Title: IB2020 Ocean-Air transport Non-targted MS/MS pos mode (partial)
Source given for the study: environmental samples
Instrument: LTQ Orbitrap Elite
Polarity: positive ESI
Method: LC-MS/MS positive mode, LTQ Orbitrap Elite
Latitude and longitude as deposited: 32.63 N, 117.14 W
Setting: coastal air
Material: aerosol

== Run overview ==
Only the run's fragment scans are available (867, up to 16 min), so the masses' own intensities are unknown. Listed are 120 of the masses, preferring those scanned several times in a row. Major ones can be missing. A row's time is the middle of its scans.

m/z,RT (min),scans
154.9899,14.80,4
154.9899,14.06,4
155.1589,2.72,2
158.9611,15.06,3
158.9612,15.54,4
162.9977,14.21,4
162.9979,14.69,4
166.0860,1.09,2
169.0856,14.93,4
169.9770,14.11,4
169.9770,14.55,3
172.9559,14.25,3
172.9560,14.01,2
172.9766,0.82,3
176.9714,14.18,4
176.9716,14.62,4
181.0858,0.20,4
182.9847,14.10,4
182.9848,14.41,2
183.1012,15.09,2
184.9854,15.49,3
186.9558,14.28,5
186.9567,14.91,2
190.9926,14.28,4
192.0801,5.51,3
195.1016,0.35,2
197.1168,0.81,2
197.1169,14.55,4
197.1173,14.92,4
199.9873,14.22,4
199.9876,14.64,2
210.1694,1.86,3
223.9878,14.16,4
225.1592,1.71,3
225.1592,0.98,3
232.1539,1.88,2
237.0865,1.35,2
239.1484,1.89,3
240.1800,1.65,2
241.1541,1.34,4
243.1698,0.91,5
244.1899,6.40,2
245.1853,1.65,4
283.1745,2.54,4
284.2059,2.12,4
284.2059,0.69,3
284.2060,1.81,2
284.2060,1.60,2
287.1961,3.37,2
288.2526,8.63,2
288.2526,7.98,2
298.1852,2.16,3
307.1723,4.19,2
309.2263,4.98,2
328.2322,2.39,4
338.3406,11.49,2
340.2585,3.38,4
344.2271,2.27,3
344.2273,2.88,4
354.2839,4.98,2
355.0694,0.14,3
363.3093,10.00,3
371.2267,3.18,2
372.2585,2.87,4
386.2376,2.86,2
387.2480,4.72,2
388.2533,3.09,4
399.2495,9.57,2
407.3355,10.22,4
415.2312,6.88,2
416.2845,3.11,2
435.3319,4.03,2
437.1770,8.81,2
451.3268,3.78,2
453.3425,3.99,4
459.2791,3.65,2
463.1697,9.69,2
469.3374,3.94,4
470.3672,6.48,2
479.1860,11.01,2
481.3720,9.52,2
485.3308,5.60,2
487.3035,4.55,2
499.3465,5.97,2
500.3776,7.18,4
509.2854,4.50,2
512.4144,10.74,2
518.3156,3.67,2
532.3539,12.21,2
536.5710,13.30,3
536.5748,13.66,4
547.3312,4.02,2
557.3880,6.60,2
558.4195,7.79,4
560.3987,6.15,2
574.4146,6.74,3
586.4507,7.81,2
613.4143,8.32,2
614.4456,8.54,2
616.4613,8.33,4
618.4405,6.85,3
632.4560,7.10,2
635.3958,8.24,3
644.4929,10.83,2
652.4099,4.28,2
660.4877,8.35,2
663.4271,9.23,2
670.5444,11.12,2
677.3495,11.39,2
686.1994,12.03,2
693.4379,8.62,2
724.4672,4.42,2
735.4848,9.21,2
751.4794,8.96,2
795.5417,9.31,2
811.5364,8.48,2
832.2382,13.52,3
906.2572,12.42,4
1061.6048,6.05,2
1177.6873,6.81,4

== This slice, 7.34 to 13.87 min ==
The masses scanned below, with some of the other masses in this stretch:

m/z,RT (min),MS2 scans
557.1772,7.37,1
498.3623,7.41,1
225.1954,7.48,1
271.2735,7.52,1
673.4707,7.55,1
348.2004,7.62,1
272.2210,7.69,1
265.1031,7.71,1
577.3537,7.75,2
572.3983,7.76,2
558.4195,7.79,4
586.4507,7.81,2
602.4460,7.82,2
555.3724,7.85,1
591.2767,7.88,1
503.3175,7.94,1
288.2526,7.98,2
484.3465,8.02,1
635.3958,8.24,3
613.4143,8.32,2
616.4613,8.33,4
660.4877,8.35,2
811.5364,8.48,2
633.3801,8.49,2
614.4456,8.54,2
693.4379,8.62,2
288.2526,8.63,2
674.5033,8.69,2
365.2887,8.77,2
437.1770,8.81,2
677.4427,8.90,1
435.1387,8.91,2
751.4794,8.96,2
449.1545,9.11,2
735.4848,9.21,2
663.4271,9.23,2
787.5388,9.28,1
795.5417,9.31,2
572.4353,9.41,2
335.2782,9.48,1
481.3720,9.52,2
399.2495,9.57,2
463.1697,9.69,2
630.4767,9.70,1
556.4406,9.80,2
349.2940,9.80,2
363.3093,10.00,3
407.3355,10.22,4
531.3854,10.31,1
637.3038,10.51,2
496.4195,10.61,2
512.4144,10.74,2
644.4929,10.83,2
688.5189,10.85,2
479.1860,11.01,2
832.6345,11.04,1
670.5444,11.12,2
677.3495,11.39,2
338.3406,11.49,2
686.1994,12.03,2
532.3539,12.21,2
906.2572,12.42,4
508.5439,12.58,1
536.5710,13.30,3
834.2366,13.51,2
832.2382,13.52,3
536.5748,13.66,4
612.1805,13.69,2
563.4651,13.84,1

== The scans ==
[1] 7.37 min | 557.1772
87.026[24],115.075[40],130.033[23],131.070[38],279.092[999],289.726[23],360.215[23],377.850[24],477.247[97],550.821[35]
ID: Possibly a dimer of the ion at 279.092.

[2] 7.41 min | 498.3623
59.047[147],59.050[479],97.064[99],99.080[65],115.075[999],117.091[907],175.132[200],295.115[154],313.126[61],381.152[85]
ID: C24H52NO9+; most likely C24H48O9 as [M+NH4]+. No structure assigned. This scan alone may not settle the call. Estimated probability 0.80.
Assigned peaks:
- 59.050 C3H7O+
- 97.064 C6H9O+
- 99.080 C6H11O+
- 115.075 C6H11O2+
- 117.091 C6H13O2+
- 175.132 C9H19O3+

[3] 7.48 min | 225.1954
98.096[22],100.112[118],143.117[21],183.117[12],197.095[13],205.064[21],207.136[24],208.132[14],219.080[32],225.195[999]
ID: Likely Dicyclohexylurea, O=C(NC1CCCCC1)NC1CCCCC1 (C13H24N2O, [M+H]+). Estimated probability 0.77.
Assigned peaks:
- 98.096 C6H12N+
- 100.112 C6H14N+
- 143.117 C7H15N2O+
- 225.195 precursor
Possible structures for C13H24N2O [M+H]+ (probability):
- Dicyclohexylurea, O=C(NC1CCCCC1)NC1CCCCC1: 0.77
- not listed: 0.23

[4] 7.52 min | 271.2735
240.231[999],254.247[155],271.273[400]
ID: C16H35N2O+; most likely C16H34N2O as [M+H]+. No structure assigned. Estimated probability 0.99.
Assigned peaks:
- 240.231 C15H30NO+
- 254.247 C16H32NO+
- 271.273 precursor

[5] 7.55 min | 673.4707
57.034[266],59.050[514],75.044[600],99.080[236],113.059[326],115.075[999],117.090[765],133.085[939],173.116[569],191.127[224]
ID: C33H69O13+; most likely C33H68O13 as [M+H]+. No structure assigned. Estimated probability 0.80.
Assigned peaks:
- 57.034 C3H5O+
- 59.050 C3H7O+
- 75.044 C3H7O2+
- 99.080 C6H11O+
- 113.059 C6H9O2+
- 115.075 C6H11O2+
- 117.090 C6H13O2+
- 133.085 C6H13O3+
- 173.116 C9H17O3+
- 191.127 C9H19O4+
Possible structures for C33H68O13 [M+H]+ (probability):
- CC(COCC(C)OC(C)COCC(C)OC(C)CO)OCC(O)COCC(C)OCC(C)OC(C)COCC(C)OC(C)CO: 0.10
- not listed: 0.90

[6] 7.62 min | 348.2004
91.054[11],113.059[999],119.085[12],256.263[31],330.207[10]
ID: C16H30NO7+; most likely C16H26O7 as [M+NH4]+. No structure assigned. Estimated probability 0.78.
Assigned peaks:
- 113.059 C6H9O2+
Possible structures for C16H26O7 [M+NH4]+ (probability):
- Tetraethylene glycol dimethacrylate, C=C(C)C(=O)OCCOCCOCCOCCOC(=O)C(=C)C: 0.51
- not listed: 0.49

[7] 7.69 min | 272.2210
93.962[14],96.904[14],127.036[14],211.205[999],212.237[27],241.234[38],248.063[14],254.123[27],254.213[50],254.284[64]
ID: Tentative composition C15H30NO3+. This scan alone may not settle the call. Estimated probability 0.72.
Assigned peaks:
- 211.205 C14H27O+

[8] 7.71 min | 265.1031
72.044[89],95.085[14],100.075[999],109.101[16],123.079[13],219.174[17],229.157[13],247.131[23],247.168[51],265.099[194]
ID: Small ions: 100.075 C5H10NO+, 72.044 C3H6NO+. Candidate ion formulas, none certain: C10H21N2O2S2+ 0.18.

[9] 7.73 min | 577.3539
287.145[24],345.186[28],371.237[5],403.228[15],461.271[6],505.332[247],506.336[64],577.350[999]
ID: Candidate ion formulas, none certain: C33H53O6S+ 0.40.

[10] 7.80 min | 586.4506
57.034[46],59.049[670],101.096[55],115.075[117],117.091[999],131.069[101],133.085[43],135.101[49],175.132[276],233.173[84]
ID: C29H64NO10+; most likely C29H60O10 as [M+NH4]+. No structure assigned. Estimated probability 0.87.
Assigned peaks:
- 57.034 C3H5O+
- 59.049 C3H7O+
- 101.096 C6H13O+
- 115.075 C6H11O2+
- 117.091 C6H13O2+
- 131.069 C6H11O3+
- 133.085 C6H13O3+
- 135.101 C6H15O3+
- 175.132 C9H19O3+
- 233.173 C12H25O4+
Possible structures for C29H60O10 [M+NH4]+ (probability):
- CCOC(C)COC(C)COC(C)COC(C)COC(C)COC(C)COC(C)COC(C)COC(C)CO: 0.45
- CCOCC(C)OCC(C)OCC(C)OCC(C)OCC(C)OCC(C)OCC(C)OCC(C)OCC(C)O: 0.24
- not listed: 0.31

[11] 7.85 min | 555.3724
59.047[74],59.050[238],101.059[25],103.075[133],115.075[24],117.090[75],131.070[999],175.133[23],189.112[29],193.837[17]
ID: Tentative composition C27H55O11+. Estimated probability 0.85.
Assigned peaks:
- 59.050 C3H7O+
- 103.075 C5H11O2+
- 117.090 C6H13O2+
- 131.070 C6H11O3+

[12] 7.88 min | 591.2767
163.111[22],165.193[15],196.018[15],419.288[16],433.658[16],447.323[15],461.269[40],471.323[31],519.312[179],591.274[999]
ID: Small ions: 163.111 C11H15O+.

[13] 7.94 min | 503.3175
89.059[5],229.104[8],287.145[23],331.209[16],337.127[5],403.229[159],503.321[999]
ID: No confident match or formula.

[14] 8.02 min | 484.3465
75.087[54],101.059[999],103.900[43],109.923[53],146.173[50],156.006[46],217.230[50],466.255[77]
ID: C23H50NO9+; most likely C23H46O9 as [M+NH4]+. No structure assigned. This scan alone may not settle the call. Estimated probability 0.90.
Assigned peaks:
- 101.059 C5H9O2+
Possible structures for C23H46O9 [M+NH4]+ (probability):
- CC(=O)OC(C)COC(C)COC(C)COC(C)COC(C)COC(C)COC(C)CO (in silico): 0.09
- CC(=O)OCC(C)OCC(C)OCC(C)OCC(C)OCC(C)OCC(C)OCC(C)O (in silico): 0.08
- not listed: 0.83

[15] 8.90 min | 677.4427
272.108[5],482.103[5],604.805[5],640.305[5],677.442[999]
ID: Composition C33H66NaO12+; not identified further. This ion alone may not settle the call.

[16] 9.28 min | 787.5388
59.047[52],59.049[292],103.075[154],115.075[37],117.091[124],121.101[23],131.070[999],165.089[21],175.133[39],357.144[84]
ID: Tentative composition C39H79O15+. This ion alone may not settle the call. Estimated probability 0.68.
Assigned peaks:
- 59.049 C3H7O+
- 103.075 C5H11O2+
- 117.091 C6H13O2+
- 131.070 C6H11O3+

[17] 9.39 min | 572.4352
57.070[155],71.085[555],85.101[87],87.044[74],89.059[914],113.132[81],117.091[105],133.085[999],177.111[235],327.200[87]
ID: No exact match. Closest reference: Polidocanol, CCCCCCCCCCCCOCCOCCOCCOCCOCCOCCOCCOCCOCCO ([M+NH4]+ 600.4681), shifted by -28.0313 (-C2H4). Formula C28H58O10, [M+NH4]+. Likely change: C2H4 fewer (chain two carbons shorter). The link is tentative.
Assigned peaks:
- 57.070 C4H9+
- 71.085 C5H11+
- 85.101 C6H13+
- 87.044 C4H7O2+
- 89.059 C4H9O2+
- 113.132 C8H17+
- 117.091 C6H13O2+
- 133.085 C6H13O3+
- 177.111 C8H17O4+
- 327.200 C14H31O8+

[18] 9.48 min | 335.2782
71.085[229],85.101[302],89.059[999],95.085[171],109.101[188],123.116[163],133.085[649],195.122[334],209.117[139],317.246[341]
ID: C18H39O5+; most likely C18H38O5 as [M+H]+. No structure assigned. Estimated probability 0.91.
Assigned peaks:
- 71.085 C5H11+
- 85.101 C6H13+
- 95.085 C7H11+
- 109.101 C8H13+
- 123.116 C9H15+
- 195.122 C8H19O5+

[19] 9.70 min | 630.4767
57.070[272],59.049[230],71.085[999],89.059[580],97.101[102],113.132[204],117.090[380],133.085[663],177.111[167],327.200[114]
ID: C31H68NO11+; most likely C31H64O11 as [M+NH4]+. No structure assigned. Estimated probability 0.95.
Assigned peaks:
- 57.070 C4H9+
- 59.049 C3H7O+
- 71.085 C5H11+
- 89.059 C4H9O2+
- 97.101 C7H13+
- 113.132 C8H17+
- 117.090 C6H13O2+
- 133.085 C6H13O3+
- 177.111 C8H17O4+
- 327.200 C14H31O8+
Possible structures for C31H64O11 [M+NH4]+ (probability):
- CCCCCCCCOCC(C)OCC(C)OCC(C)OCCOCCOCCOCCOCCOCCOCCO (in silico): 0.15
- CCCCCCCCCCCOCCOCCOCCOCCOCCOCCOCCOCCOCCOCCO: 0.03
- not listed: 0.82

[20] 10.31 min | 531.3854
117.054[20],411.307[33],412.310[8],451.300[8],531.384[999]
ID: Tentative composition C27H56NaO8+. This ion alone may not settle the call. Estimated probability 0.69.
Assigned peaks:
- 117.054 C5H9O3+
- 411.307 C22H44NaO5+
- 531.384 precursor

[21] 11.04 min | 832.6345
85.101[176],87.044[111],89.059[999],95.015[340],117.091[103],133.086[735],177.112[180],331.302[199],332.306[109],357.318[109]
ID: C42H90NO14+; most likely C42H86O14 as [M+NH4]+. No structure assigned. Estimated probability 0.89.
Assigned peaks:
- 85.101 C6H13+
- 87.044 C4H7O2+
- 89.059 C4H9O2+
- 117.091 C6H13O2+
- 133.086 C6H13O3+
- 177.112 C8H17O4+
- 332.306 C23H40O+•

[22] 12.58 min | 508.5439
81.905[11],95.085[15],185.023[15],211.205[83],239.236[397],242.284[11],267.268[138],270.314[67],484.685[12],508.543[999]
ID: Tentative composition C34H70NO+. Estimated probability 0.88.
Assigned peaks:
- 211.205 C14H27O+
- 239.236 C16H31O+
- 267.268 C18H35O+
- 270.314 C18H40N+
- 508.543 precursor
Possible structures for C34H69NO [M+H]+ (probability):
- N-hexadecyloctadecanamide, CCCCCCCCCCCCCCCCCC(=O)NCCCCCCCCCCCCCCCC: 0.07
- N-octadecylhexadecanamide, CCCCCCCCCCCCCCCCCCNC(=O)CCCCCCCCCCCCCCC: 0.06
- not listed: 0.87

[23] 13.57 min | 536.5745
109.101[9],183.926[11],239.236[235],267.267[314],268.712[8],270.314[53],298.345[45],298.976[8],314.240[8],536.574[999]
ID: Composition C36H74NO+; not identified further. Estimated probability 0.99.
Assigned peaks:
- 239.236 C16H31O+
- 267.267 C18H35O+
- 270.314 C18H40N+
- 298.345 C20H44N+
- 536.574 precursor
Possible structures for C36H74NO [M]+ (probability):
- CCCCCCCCCCCCCCCC[N+](C)(C)CCCCC(=O)CCCCCCCCCCCCC (in silico): 0.08
- CCCCCCCCCCCCCCCC[N+](C)(C)CCC(=O)CCCCCCCCCCCCCCC (in silico): 0.03
- not listed: 0.89

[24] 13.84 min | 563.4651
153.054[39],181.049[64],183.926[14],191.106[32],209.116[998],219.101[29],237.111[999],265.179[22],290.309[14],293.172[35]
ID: Composition C35H63O5+; not identified further. Estimated probability 0.98.
Assigned peaks:
- 181.049 C9H9O4+
- 209.116 C12H17O3+
- 237.111 C13H17O4+

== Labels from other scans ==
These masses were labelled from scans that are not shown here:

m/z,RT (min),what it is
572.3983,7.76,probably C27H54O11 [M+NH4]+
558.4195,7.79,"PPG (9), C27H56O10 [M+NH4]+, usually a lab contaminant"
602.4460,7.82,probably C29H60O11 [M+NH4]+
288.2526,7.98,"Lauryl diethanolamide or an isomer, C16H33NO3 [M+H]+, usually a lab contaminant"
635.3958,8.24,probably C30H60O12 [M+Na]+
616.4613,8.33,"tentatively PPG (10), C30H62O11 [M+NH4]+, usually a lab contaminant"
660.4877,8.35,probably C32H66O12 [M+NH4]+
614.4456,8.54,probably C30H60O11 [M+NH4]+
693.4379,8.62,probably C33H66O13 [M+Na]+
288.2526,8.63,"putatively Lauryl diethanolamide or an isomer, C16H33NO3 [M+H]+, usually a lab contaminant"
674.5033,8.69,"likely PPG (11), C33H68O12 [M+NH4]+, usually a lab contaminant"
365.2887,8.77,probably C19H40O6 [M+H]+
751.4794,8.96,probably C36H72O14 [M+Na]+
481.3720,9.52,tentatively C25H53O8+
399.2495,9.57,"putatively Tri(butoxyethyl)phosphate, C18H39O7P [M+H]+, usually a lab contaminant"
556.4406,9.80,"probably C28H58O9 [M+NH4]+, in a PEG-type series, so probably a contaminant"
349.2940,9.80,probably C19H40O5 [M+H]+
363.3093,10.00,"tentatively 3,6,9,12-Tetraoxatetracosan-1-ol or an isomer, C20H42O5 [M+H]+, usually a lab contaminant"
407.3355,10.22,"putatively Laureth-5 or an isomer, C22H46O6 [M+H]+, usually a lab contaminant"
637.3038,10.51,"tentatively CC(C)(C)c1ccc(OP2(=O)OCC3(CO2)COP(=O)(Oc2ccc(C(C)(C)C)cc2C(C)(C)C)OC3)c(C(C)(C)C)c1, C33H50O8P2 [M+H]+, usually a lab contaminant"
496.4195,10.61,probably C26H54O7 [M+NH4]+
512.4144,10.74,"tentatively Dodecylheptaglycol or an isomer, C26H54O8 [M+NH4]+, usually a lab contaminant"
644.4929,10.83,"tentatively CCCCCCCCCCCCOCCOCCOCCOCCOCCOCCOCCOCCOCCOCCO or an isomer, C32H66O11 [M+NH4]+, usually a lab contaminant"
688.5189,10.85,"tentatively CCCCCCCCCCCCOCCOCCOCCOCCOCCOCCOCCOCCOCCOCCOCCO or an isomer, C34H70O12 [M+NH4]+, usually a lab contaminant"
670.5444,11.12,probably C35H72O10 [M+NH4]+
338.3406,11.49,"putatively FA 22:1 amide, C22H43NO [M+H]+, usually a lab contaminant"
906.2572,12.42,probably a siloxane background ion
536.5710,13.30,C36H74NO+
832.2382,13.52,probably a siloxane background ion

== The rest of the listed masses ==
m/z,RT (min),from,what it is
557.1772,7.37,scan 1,no label
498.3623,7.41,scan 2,probably C24H48O9 [M+NH4]+
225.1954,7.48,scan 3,"likely Dicyclohexylurea, C13H24N2O [M+H]+, usually a lab contaminant"
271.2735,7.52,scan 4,probably C16H34N2O [M+H]+
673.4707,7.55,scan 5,probably C33H68O13 [M+H]+
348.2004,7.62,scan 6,probably C16H26O7 [M+NH4]+
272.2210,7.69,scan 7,tentatively C15H30NO3+
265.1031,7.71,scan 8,no label
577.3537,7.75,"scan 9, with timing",probably [M+Na]+ of the molecule that gives 572.3983 (C27H54O11)
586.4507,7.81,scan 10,probably C29H60O10 [M+NH4]+
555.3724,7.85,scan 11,tentatively C27H55O11+
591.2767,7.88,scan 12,no label
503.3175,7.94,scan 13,no label
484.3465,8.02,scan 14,probably C23H46O9 [M+NH4]+
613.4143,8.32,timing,probably [M+H]+ of the molecule that gives 635.3958 (C30H60O12)
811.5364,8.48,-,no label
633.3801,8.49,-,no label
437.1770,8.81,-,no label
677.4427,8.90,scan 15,probably C33H66NaO12+
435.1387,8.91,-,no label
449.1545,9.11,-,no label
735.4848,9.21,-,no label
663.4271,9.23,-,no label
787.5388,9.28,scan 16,tentatively C39H79O15+
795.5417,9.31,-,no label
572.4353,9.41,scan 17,probably C28H58O10 [M+NH4]+
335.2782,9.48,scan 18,probably C18H38O5 [M+H]+
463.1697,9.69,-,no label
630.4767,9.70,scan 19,probably C31H64O11 [M+NH4]+
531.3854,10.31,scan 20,tentatively C27H56NaO8+
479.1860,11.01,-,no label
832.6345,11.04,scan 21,probably C42H86O14 [M+NH4]+
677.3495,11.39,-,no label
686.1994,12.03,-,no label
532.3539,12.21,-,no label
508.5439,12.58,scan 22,tentatively C34H70NO+
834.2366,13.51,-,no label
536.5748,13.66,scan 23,C36H74NO+
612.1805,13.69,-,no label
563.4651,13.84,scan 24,C35H63O5+

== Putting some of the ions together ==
- At 7.76 min, 2 masses probably come from one molecule, C27H54O11: 572.3983 [M+NH4]+ and 577.3537 [M+Na]+.
- At 8.24 min, 2 masses probably come from one molecule, C30H60O12: 635.3958 [M+Na]+ and 613.4143 [M+H]+.